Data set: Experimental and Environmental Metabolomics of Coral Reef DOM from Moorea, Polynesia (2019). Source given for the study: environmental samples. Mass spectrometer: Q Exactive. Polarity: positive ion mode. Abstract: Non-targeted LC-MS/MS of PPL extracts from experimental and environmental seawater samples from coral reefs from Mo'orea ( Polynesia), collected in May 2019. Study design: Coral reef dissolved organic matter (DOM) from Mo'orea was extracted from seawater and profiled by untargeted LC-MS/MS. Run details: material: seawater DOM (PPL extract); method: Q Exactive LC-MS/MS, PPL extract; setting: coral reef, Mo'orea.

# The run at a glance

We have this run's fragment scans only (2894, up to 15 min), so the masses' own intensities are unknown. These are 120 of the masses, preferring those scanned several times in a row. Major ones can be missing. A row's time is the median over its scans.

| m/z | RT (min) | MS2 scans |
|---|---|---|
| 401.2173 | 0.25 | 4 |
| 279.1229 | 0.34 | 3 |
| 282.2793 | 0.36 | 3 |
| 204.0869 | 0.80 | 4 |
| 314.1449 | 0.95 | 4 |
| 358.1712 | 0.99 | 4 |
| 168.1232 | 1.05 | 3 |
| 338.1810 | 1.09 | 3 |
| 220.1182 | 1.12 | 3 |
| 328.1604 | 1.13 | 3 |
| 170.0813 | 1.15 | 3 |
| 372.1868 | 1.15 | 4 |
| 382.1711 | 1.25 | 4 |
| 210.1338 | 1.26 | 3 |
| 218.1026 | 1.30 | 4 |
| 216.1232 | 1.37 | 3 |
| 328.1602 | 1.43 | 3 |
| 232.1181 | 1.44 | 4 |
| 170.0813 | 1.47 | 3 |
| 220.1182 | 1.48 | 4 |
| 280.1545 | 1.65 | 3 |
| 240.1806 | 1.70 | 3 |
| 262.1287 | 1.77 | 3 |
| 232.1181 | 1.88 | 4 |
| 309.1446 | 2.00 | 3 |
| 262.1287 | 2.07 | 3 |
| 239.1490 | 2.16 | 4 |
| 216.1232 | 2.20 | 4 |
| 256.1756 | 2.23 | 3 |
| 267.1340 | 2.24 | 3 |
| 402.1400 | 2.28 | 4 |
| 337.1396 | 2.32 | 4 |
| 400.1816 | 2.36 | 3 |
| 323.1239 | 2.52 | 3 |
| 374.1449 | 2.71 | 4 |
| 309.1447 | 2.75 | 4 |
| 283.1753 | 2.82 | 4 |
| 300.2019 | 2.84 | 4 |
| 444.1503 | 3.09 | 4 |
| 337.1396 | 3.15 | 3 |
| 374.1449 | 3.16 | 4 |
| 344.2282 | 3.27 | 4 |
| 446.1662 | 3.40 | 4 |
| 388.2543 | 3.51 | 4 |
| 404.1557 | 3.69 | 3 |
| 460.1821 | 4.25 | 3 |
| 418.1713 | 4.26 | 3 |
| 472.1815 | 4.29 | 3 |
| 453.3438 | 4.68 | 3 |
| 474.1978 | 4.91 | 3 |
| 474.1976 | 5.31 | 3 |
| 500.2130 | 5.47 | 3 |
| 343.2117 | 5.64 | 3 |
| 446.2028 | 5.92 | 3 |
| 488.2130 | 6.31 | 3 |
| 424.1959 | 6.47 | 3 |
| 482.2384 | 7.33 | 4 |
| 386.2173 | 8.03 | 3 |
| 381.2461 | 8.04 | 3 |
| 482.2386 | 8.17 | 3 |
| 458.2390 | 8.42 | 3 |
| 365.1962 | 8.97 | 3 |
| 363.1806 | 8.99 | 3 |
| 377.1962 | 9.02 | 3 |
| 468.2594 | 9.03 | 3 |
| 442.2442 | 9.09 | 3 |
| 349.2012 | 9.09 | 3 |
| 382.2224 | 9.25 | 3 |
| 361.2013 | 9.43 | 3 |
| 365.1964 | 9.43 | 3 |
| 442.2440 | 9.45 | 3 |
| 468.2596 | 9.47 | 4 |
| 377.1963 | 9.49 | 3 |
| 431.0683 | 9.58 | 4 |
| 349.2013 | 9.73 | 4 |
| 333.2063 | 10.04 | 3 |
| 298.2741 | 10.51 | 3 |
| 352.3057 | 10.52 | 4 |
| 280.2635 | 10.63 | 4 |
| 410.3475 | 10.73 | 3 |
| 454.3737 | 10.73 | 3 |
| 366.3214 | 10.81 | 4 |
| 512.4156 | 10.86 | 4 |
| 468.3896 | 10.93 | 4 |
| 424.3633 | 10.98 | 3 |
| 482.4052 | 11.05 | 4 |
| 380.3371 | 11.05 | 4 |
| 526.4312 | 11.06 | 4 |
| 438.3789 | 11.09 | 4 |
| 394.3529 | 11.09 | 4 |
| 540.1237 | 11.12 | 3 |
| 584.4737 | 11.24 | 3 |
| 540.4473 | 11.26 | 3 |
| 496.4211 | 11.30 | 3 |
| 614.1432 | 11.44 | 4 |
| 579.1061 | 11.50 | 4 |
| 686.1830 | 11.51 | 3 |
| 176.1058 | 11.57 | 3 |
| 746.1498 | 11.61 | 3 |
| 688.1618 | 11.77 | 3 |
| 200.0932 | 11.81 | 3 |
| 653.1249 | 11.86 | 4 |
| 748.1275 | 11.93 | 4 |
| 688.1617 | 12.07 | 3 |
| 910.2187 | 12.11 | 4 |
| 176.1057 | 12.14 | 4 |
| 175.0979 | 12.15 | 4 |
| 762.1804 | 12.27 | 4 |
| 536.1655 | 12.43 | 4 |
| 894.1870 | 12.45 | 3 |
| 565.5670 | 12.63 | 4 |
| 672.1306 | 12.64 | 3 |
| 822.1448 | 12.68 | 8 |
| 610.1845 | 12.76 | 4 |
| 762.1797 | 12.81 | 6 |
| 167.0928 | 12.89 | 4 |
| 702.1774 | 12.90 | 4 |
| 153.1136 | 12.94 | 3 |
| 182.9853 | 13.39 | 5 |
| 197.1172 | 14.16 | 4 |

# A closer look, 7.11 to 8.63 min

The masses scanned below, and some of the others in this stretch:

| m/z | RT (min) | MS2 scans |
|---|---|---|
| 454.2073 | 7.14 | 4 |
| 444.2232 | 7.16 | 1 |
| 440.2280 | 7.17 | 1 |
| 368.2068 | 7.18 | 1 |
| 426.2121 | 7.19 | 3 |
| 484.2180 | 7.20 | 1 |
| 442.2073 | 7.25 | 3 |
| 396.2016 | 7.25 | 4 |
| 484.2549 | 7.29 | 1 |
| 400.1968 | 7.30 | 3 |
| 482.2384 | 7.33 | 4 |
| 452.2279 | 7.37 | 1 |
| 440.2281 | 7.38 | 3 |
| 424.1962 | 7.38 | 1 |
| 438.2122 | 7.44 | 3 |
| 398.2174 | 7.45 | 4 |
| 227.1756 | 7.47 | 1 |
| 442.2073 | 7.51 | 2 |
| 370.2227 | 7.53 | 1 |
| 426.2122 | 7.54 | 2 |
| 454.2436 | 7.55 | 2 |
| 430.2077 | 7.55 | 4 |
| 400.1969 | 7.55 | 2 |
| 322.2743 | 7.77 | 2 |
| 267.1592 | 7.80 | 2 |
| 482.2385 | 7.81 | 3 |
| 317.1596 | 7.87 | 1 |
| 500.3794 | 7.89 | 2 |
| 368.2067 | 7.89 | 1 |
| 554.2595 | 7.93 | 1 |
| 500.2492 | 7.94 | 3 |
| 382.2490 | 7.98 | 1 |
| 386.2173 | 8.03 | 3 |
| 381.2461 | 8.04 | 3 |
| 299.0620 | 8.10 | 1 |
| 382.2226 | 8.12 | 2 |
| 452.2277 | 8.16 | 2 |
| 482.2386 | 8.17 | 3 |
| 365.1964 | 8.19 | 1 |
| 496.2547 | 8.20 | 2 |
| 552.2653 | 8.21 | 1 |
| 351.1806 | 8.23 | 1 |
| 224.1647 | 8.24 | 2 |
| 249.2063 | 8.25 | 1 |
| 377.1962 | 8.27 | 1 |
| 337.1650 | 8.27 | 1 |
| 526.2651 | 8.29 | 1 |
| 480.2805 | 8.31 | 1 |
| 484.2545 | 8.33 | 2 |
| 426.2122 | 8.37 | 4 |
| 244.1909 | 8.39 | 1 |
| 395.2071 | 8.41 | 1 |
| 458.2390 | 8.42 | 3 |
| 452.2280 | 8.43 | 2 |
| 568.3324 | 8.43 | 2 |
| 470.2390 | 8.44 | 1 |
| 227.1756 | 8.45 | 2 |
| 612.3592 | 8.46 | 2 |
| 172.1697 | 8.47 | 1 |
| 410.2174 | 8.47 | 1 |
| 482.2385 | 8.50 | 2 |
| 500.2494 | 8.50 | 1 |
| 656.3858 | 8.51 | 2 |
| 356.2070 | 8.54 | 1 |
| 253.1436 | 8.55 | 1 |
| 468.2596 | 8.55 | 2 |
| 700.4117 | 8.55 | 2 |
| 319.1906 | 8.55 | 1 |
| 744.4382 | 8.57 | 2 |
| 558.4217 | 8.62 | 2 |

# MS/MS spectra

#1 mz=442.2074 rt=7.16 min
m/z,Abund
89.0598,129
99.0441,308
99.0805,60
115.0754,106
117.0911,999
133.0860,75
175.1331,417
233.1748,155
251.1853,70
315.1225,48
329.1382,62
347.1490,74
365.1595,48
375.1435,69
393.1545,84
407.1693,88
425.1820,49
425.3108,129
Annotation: Tentative composition C21H32NO9+.
Peak formulas, by exact mass: 89.0598 = C4H9O2+; 99.0441 = C5H7O2+; 99.0805 = C6H11O+; 115.0754 = C6H11O2+; 117.0911 = C6H13O2+; 133.0860 = C6H13O3+; 175.1331 = C9H19O3+; 233.1748 = C12H25O4+; 251.1853 = C12H27O5+; 315.1225 = C18H19O5+; 329.1382 = C19H21O5+; 347.1490 = C19H23O6+; 365.1595 = C19H25O7+; 375.1435 = C20H23O7+; 393.1545 = C20H25O8+; 407.1693 = C21H27O8+; 425.1820 = C21H29O9+

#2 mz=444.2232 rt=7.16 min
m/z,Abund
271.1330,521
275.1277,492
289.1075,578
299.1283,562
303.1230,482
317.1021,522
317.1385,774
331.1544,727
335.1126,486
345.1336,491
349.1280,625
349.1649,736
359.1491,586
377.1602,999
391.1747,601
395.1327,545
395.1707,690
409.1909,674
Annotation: C21H34NO9+; most likely C21H30O9 as [M+NH4]+. No structure assigned.
Peak formulas, by exact mass: 299.1283 = C18H19O4+; 317.1385 = C18H21O5+; 331.1544 = C19H23O5+; 345.1336 = C19H21O6+; 349.1280 = C18H21O7+; 349.1649 = C19H25O6+; 359.1491 = C20H23O6+; 377.1602 = C20H25O7+; 391.1747 = C21H27O7+; 395.1707 = C20H27O8+

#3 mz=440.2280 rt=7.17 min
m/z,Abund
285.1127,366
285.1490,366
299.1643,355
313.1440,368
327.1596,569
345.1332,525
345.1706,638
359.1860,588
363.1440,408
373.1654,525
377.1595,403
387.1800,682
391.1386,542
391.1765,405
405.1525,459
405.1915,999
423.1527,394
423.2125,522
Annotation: C22H34NO8+; most likely C22H30O8 as [M+NH4]+. No structure assigned.
Peak formulas, by exact mass: 299.1643 = C19H23O3+; 313.1440 = C19H21O4+; 327.1596 = C20H23O4+; 345.1332 = C19H21O6+; 345.1706 = C20H25O5+; 359.1860 = C21H27O5+; 363.1440 = C19H23O7+; 373.1654 = C21H25O6+; 377.1595 = C20H25O7+; 387.1800 = C22H27O6+; 391.1765 = C21H27O7+; 405.1915 = C22H29O7+

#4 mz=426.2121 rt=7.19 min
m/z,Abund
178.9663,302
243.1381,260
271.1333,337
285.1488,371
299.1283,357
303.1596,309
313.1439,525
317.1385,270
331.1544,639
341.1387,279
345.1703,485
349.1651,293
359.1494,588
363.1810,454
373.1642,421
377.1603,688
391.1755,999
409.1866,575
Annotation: C21H32NO8+; most likely C21H28O8 as [M+NH4]+. No structure assigned.
Peak formulas, by exact mass: 243.1381 = C16H19O2+; 285.1488 = C18H21O3+; 299.1283 = C18H19O4+; 303.1596 = C18H23O4+; 313.1439 = C19H21O4+; 317.1385 = C18H21O5+; 331.1544 = C19H23O5+; 341.1387 = C20H21O5+; 345.1703 = C20H25O5+; 349.1651 = C19H25O6+; 359.1494 = C20H23O6+; 363.1810 = C20H27O6+; 373.1642 = C21H25O6+; 377.1603 = C20H25O7+; 391.1755 = C21H27O7+; 409.1866 = C21H29O8+

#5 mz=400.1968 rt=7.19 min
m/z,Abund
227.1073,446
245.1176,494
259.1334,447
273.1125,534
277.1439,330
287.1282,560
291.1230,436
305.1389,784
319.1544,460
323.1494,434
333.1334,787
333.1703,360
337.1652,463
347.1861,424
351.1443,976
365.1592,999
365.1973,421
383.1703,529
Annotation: C19H30NO8+; most likely C19H26O8 as [M+NH4]+. No structure assigned.
Peak formulas, by exact mass: 259.1334 = C16H19O3+; 273.1125 = C16H17O4+; 277.1439 = C16H21O4+; 287.1282 = C17H19O4+; 291.1230 = C16H19O5+; 305.1389 = C17H21O5+; 319.1544 = C18H23O5+; 323.1494 = C17H23O6+; 333.1334 = C18H21O6+; 337.1652 = C18H25O6+; 351.1443 = C18H23O7+; 365.1592 = C19H25O7+; 383.1703 = C19H27O8+

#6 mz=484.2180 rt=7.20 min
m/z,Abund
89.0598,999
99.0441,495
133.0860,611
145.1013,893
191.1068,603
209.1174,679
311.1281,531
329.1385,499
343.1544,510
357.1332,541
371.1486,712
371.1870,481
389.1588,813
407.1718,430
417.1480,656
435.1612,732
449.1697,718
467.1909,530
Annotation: Ion formula C23H34NO10+; adduct and structure open.
Peak formulas, by exact mass: 89.0598 = C4H9O2+; 99.0441 = C5H7O2+; 133.0860 = C6H13O3+; 145.1013 = C11H13+; 191.1068 = C12H15O2+; 209.1174 = C12H17O3+; 343.1544 = C20H23O5+; 357.1332 = C20H21O6+; 371.1486 = C21H23O6+; 371.1870 = C22H27O5+; 389.1588 = C21H25O7+; 407.1718 = C21H27O8+; 467.1909 = C23H31O10+

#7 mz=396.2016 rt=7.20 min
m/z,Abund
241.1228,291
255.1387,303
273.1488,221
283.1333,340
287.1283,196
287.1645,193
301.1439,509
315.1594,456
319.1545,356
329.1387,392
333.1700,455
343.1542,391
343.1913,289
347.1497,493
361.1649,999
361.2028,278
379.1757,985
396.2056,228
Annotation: C20H30NO7+; most likely C20H26O7 as [M+NH4]+. No structure assigned.
Peak formulas, by exact mass: 255.1387 = C17H19O2+; 273.1488 = C17H21O3+; 283.1333 = C18H19O3+; 287.1283 = C17H19O4+; 287.1645 = C18H23O3+; 301.1439 = C18H21O4+; 315.1594 = C19H23O4+; 319.1545 = C18H23O5+; 329.1387 = C19H21O5+; 333.1700 = C19H25O5+; 343.1542 = C20H23O5+; 347.1497 = C19H23O6+; 361.1649 = C20H25O6+; 379.1757 = C20H27O7+; 396.2056 = precursor

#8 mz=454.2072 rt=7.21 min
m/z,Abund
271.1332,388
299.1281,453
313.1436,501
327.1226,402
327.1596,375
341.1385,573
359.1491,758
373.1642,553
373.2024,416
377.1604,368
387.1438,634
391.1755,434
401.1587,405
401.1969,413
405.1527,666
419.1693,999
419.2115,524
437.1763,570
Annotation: C22H32NO9+; most likely C22H28O9 as [M+NH4]+. No structure assigned.
Peak formulas, by exact mass: 271.1332 = C17H19O3+; 313.1436 = C19H21O4+; 327.1226 = C19H19O5+; 327.1596 = C20H23O4+; 341.1385 = C20H21O5+; 359.1491 = C20H23O6+; 373.1642 = C21H25O6+; 377.1604 = C20H25O7+; 387.1438 = C21H23O7+; 391.1755 = C21H27O7+; 401.1587 = C22H25O7+; 419.1693 = C22H27O8+

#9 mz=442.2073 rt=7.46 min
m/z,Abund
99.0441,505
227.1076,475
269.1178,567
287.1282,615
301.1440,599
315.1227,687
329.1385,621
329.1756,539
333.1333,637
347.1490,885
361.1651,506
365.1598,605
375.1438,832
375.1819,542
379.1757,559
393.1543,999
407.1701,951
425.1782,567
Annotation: C21H32NO9+; most likely C21H28O9 as [M+NH4]+. No structure assigned.
Peak formulas, by exact mass: 99.0441 = C5H7O2+; 227.1076 = C15H15O2+; 301.1440 = C18H21O4+; 315.1227 = C18H19O5+; 329.1385 = C19H21O5+; 329.1756 = C20H25O4+; 333.1333 = C18H21O6+; 347.1490 = C19H23O6+; 361.1651 = C20H25O6+; 365.1598 = C19H25O7+; 375.1438 = C20H23O7+; 379.1757 = C20H27O7+; 393.1543 = C20H25O8+; 407.1701 = C21H27O8+

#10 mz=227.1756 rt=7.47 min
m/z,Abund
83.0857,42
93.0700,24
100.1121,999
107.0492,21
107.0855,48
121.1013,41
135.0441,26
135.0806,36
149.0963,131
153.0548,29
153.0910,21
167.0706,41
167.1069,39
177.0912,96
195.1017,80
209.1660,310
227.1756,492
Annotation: Ion formula C12H23N2O2+; adduct and structure open.
Peak formulas, by exact mass: 83.0857 = C6H11+; 100.1121 = C6H14N+; 107.0855 = C8H11+; 121.1013 = C9H13+; 149.0963 = C10H13O+; 209.1660 = C12H21N2O+; 227.1756 = precursor

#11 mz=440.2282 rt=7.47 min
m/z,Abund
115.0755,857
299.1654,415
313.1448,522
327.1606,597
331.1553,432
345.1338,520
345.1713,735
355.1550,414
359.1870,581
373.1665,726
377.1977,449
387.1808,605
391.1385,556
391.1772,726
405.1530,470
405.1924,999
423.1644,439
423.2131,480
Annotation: C22H34NO8+; most likely C22H30O8 as [M+NH4]+. No structure assigned.
Peak formulas, by exact mass: 115.0755 = C6H11O2+; 299.1654 = C19H23O3+; 313.1448 = C19H21O4+; 327.1606 = C20H23O4+; 331.1553 = C19H23O5+; 345.1338 = C19H21O6+; 355.1550 = C21H23O5+; 387.1808 = C22H27O6+; 405.1924 = C22H29O7+

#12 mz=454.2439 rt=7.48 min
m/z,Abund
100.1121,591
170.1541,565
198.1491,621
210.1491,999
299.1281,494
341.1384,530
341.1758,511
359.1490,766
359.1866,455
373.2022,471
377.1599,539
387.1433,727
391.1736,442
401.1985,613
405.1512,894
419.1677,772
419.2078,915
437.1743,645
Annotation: Ion formula C23H36NO8+; adduct and structure open.
Peak formulas, by exact mass: 170.1541 = C10H20NO+; 198.1491 = C11H20NO2+; 210.1491 = C12H20NO2+; 341.1384 = C20H21O5+; 341.1758 = C21H25O4+; 359.1490 = C20H23O6+; 359.1866 = C21H27O5+; 373.2022 = C22H29O5+; 377.1599 = C20H25O7+; 419.2078 = C23H31O7+

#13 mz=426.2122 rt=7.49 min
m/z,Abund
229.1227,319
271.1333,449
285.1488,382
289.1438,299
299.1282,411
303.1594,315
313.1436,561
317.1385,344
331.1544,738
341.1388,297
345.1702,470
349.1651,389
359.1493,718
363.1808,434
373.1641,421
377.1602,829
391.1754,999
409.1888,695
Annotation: C21H32NO8+; most likely C21H28O8 as [M+NH4]+. No structure assigned.
Peak formulas, by exact mass: 229.1227 = C15H17O2+; 285.1488 = C18H21O3+; 289.1438 = C17H21O4+; 299.1282 = C18H19O4+; 303.1594 = C18H23O4+; 313.1436 = C19H21O4+; 317.1385 = C18H21O5+; 331.1544 = C19H23O5+; 341.1388 = C20H21O5+; 345.1702 = C20H25O5+; 349.1651 = C19H25O6+; 359.1493 = C20H23O6+; 363.1808 = C20H27O6+; 373.1641 = C21H25O6+; 377.1602 = C20H25O7+; 391.1754 = C21H27O7+

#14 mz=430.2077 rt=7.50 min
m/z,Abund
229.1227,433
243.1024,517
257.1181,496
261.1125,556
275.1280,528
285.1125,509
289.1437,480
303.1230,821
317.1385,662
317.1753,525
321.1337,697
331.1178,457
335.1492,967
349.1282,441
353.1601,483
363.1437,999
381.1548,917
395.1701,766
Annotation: C20H32NO9+; most likely C20H28O9 as [M+NH4]+. No structure assigned.
Peak formulas, by exact mass: 229.1227 = C15H17O2+; 285.1125 = C17H17O4+; 289.1437 = C17H21O4+; 303.1230 = C17H19O5+; 317.1385 = C18H21O5+; 317.1753 = C19H25O4+; 321.1337 = C17H21O6+; 331.1178 = C18H19O6+; 335.1492 = C18H23O6+; 349.1282 = C18H21O7+; 353.1601 = C18H25O7+; 363.1437 = C19H23O7+; 381.1548 = C19H25O8+; 395.1701 = C20H27O8+

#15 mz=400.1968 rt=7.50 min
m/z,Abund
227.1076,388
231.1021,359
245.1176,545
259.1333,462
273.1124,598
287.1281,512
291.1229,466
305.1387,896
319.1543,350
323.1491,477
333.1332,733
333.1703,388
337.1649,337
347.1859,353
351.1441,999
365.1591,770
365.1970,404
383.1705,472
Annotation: C19H30NO8+; most likely C19H26O8 as [M+NH4]+. No structure assigned.
Peak formulas, by exact mass: 259.1333 = C16H19O3+; 273.1124 = C16H17O4+; 287.1281 = C17H19O4+; 291.1229 = C16H19O5+; 305.1387 = C17H21O5+; 319.1543 = C18H23O5+; 323.1491 = C17H23O6+; 333.1332 = C18H21O6+; 337.1649 = C18H25O6+; 351.1441 = C18H23O7+; 365.1591 = C19H25O7+; 383.1705 = C19H27O8+

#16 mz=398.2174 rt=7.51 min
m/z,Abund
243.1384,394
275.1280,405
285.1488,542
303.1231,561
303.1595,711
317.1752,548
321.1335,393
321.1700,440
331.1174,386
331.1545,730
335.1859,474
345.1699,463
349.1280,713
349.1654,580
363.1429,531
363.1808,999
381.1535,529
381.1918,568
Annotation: C20H32NO7+; most likely C20H28O7 as [M+NH4]+. No structure assigned.
Peak formulas, by exact mass: 285.1488 = C18H21O3+; 303.1231 = C17H19O5+; 303.1595 = C18H23O4+; 317.1752 = C19H25O4+; 321.1335 = C17H21O6+; 321.1700 = C18H25O5+; 331.1545 = C19H23O5+; 335.1859 = C19H27O5+; 345.1699 = C20H25O5+; 349.1654 = C19H25O6+; 363.1808 = C20H27O6+; 381.1918 = C20H29O7+

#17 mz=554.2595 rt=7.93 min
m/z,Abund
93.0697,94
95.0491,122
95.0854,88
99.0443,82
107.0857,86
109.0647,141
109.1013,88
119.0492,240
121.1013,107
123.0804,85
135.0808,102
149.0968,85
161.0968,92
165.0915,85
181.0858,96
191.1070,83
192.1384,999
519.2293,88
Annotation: Tentative composition C27H40NO11+.
Peak formulas, by exact mass: 93.0697 = C7H9+; 95.0491 = C6H7O+; 95.0854 = C7H11+; 99.0443 = C5H7O2+; 107.0857 = C8H11+; 109.0647 = C7H9O+; 109.1013 = C8H13+; 119.0492 = C8H7O+; 121.1013 = C9H13+; 123.0804 = C8H11O+; 135.0808 = C9H11O+; 149.0968 = C10H13O+; 161.0968 = C11H13O+; 165.0915 = C10H13O2+; 181.0858 = C10H13O3+; 191.1070 = C12H15O2+; 192.1384 = C12H18NO+

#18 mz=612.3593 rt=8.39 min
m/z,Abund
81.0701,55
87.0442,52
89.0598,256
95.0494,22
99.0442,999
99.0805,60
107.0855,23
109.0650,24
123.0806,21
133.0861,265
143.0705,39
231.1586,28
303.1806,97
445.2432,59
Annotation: C28H54NO13+; most likely C28H50O13 as [M+NH4]+. No structure assigned.
Peak formulas, by exact mass: 81.0701 = C6H9+; 87.0442 = C4H7O2+; 89.0598 = C4H9O2+; 99.0442 = C5H7O2+; 99.0805 = C6H11O+; 133.0861 = C6H13O3+; 303.1806 = C15H27O6+

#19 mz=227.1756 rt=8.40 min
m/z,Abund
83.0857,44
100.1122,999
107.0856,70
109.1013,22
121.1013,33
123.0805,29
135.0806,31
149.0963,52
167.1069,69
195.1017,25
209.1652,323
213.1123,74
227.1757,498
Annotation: Ion formula C12H23N2O2+; adduct and structure open.
Peak formulas, by exact mass: 83.0857 = C6H11+; 100.1122 = C6H14N+; 107.0856 = C8H11+; 149.0963 = C10H13O+; 167.1069 = C10H15O2+; 209.1652 = C12H21N2O+; 227.1757 = precursor

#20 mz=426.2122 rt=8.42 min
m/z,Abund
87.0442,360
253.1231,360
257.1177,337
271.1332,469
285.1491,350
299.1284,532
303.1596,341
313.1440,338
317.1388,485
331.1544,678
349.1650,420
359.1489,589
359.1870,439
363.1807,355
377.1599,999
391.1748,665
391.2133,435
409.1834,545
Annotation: C21H32NO8+; most likely C21H28O8 as [M+NH4]+. No structure assigned.
Peak formulas, by exact mass: 87.0442 = C4H7O2+; 285.1491 = C18H21O3+; 299.1284 = C18H19O4+; 303.1596 = C18H23O4+; 313.1440 = C19H21O4+; 317.1388 = C18H21O5+; 331.1544 = C19H23O5+; 349.1650 = C19H25O6+; 359.1489 = C20H23O6+; 363.1807 = C20H27O6+; 377.1599 = C20H25O7+; 391.1748 = C21H27O7+

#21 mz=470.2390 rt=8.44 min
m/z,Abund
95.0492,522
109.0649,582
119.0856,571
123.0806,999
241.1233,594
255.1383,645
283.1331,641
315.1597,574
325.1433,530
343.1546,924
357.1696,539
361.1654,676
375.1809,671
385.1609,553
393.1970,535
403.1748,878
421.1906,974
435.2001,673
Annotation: C23H36NO9+; most likely C23H32O9 as [M+NH4]+. No structure assigned.
Peak formulas, by exact mass: 95.0492 = C6H7O+; 109.0649 = C7H9O+; 119.0856 = C9H11+; 123.0806 = C8H11O+; 241.1233 = C16H17O2+; 255.1383 = C17H19O2+; 325.1433 = C20H21O4+; 343.1546 = C20H23O5+; 357.1696 = C21H25O5+; 361.1654 = C20H25O6+; 375.1809 = C21H27O6+; 403.1748 = C22H27O7+

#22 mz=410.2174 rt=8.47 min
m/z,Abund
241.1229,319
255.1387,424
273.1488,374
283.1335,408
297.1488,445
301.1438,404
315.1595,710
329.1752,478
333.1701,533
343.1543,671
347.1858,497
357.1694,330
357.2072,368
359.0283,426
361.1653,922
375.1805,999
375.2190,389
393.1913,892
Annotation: C21H32NO7+; most likely C21H28O7 as [M+NH4]+. No structure assigned.
Peak formulas, by exact mass: 273.1488 = C17H21O3+; 283.1335 = C18H19O3+; 297.1488 = C19H21O3+; 301.1438 = C18H21O4+; 315.1595 = C19H23O4+; 329.1752 = C20H25O4+; 333.1701 = C19H25O5+; 343.1543 = C20H23O5+; 347.1858 = C20H27O5+; 357.1694 = C21H25O5+; 361.1653 = C20H25O6+; 375.1805 = C21H27O6+; 393.1913 = C21H29O7+

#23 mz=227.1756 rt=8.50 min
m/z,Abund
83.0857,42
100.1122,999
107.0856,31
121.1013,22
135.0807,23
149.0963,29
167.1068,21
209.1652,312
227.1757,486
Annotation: Ion formula C12H23N2O2+; adduct and structure open.
Peak formulas, by exact mass: 83.0857 = C6H11+; 100.1122 = C6H14N+; 209.1652 = C12H21N2O+; 227.1757 = precursor

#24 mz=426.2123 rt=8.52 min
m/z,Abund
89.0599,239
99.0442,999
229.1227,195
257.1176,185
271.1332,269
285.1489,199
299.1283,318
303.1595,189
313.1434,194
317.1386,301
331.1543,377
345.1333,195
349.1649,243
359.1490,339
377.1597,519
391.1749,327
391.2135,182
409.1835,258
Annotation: C21H32NO8+; most likely C21H28O8 as [M+NH4]+. No structure assigned.
Peak formulas, by exact mass: 89.0599 = C4H9O2+; 99.0442 = C5H7O2+; 229.1227 = C15H17O2+; 285.1489 = C18H21O3+; 299.1283 = C18H19O4+; 303.1595 = C18H23O4+; 313.1434 = C19H21O4+; 317.1386 = C18H21O5+; 331.1543 = C19H23O5+; 345.1333 = C19H21O6+; 349.1649 = C19H25O6+; 359.1490 = C20H23O6+; 377.1597 = C20H25O7+; 391.1749 = C21H27O7+

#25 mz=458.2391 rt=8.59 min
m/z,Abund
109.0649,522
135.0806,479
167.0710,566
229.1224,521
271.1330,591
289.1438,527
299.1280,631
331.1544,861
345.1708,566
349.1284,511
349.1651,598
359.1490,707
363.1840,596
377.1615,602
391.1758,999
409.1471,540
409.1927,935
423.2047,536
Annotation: C22H36NO9+; most likely C22H32O9 as [M+NH4]+. No structure assigned.
Peak formulas, by exact mass: 109.0649 = C7H9O+; 135.0806 = C9H11O+; 167.0710 = C9H11O3+; 229.1224 = C15H17O2+; 331.1544 = C19H23O5+; 345.1708 = C20H25O5+; 349.1651 = C19H25O6+; 359.1490 = C20H23O6+; 391.1758 = C21H27O7+

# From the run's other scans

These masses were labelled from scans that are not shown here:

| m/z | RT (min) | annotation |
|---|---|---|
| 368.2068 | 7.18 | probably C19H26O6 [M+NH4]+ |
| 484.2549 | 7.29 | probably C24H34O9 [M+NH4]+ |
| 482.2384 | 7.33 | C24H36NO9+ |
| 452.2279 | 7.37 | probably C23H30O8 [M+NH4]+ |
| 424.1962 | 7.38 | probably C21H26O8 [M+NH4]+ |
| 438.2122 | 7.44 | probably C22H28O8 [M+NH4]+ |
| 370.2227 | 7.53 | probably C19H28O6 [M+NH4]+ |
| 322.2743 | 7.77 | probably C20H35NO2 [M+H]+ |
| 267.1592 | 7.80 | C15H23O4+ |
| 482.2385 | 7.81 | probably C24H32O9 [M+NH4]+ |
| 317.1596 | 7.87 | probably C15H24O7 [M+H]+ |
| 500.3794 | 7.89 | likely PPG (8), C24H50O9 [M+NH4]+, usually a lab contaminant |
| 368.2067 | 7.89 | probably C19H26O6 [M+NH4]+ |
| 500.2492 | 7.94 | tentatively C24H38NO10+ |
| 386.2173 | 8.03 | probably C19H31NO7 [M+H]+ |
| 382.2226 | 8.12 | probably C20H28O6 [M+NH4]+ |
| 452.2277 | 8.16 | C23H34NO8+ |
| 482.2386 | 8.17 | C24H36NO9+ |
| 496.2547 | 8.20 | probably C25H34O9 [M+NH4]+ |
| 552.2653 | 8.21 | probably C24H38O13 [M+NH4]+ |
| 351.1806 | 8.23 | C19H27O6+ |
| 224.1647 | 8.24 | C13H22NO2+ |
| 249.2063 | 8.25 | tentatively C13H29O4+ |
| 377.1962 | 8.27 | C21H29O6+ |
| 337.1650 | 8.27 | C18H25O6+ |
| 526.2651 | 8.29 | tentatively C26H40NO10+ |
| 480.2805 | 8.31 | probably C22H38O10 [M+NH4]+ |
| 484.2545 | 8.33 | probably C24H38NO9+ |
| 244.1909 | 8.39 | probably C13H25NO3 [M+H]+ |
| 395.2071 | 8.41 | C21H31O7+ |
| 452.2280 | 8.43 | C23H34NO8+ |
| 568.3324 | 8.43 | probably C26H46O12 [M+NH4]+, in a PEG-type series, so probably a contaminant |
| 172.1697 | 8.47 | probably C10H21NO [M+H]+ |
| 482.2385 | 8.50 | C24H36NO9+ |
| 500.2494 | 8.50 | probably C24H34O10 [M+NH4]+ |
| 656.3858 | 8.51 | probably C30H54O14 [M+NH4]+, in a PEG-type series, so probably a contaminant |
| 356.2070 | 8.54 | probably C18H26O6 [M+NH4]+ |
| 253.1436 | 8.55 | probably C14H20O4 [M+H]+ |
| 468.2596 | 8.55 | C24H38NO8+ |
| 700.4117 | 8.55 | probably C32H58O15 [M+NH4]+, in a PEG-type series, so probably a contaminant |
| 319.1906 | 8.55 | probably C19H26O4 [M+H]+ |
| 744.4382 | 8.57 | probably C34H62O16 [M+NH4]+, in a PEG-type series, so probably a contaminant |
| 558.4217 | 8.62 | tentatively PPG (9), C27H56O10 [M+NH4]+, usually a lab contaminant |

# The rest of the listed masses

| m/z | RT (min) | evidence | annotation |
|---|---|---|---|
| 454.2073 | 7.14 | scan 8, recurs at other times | probably C22H28O9 [M+NH4]+ (perhaps background, or a peak's tail) |
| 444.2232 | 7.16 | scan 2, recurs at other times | probably C21H30O9 [M+NH4]+ (perhaps background, or a peak's tail) |
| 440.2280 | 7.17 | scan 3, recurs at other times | probably C22H30O8 [M+NH4]+ (perhaps background, or a peak's tail) |
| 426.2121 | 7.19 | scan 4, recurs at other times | probably C21H28O8 [M+NH4]+ (perhaps background, or a peak's tail) |
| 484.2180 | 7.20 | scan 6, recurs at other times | C23H34NO10+ (perhaps background, or a peak's tail) |
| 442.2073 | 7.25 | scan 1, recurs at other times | tentatively C21H32NO9+ (perhaps background, or a peak's tail) |
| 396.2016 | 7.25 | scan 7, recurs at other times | probably C20H26O7 [M+NH4]+ (perhaps background, or a peak's tail) |
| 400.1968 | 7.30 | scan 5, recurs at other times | probably C19H26O8 [M+NH4]+ (perhaps background, or a peak's tail) |
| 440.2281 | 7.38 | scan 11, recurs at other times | probably C22H30O8 [M+NH4]+ (perhaps background, or a peak's tail) |
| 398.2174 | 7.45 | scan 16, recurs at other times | probably C20H28O7 [M+NH4]+ (perhaps background, or a peak's tail) |
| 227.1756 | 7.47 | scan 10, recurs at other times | C12H23N2O2+ (perhaps background, or a peak's tail) |
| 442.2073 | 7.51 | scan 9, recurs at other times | probably C21H28O9 [M+NH4]+ (perhaps background, or a peak's tail) |
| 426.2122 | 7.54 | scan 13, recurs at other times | probably C21H28O8 [M+NH4]+ (perhaps background, or a peak's tail) |
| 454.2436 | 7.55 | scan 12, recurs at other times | C23H36NO8+ (perhaps background, or a peak's tail) |
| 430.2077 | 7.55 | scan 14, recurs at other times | probably C20H28O9 [M+NH4]+ (perhaps background, or a peak's tail) |
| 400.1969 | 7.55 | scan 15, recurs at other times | probably C19H26O8 [M+NH4]+ (perhaps background, or a peak's tail) |
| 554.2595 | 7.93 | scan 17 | tentatively C27H40NO11+ |
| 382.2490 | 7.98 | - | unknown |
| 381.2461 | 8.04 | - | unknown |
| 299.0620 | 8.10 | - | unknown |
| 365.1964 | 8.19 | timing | probably [M+H]+ of the molecule that gives 382.2226 (C20H28O6) |
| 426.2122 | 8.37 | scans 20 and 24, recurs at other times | probably C21H28O8 [M+NH4]+ (perhaps background, or a peak's tail) |
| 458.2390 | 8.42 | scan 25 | probably C22H32O9 [M+NH4]+ |
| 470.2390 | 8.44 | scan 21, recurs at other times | probably C23H32O9 [M+NH4]+ (perhaps background, or a peak's tail) |
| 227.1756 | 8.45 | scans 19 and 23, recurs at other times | C12H23N2O2+ (perhaps background, or a peak's tail) |
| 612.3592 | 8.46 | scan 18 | probably C28H50O13 [M+NH4]+, in a PEG-type series, so probably a contaminant |
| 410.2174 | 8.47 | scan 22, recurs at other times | probably C21H28O7 [M+NH4]+ (perhaps background, or a peak's tail) |

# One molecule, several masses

- At 8.12 min, 2 masses probably come from one molecule, C20H28O6: 382.2226 [M+NH4]+ and 365.1964 [M+H]+.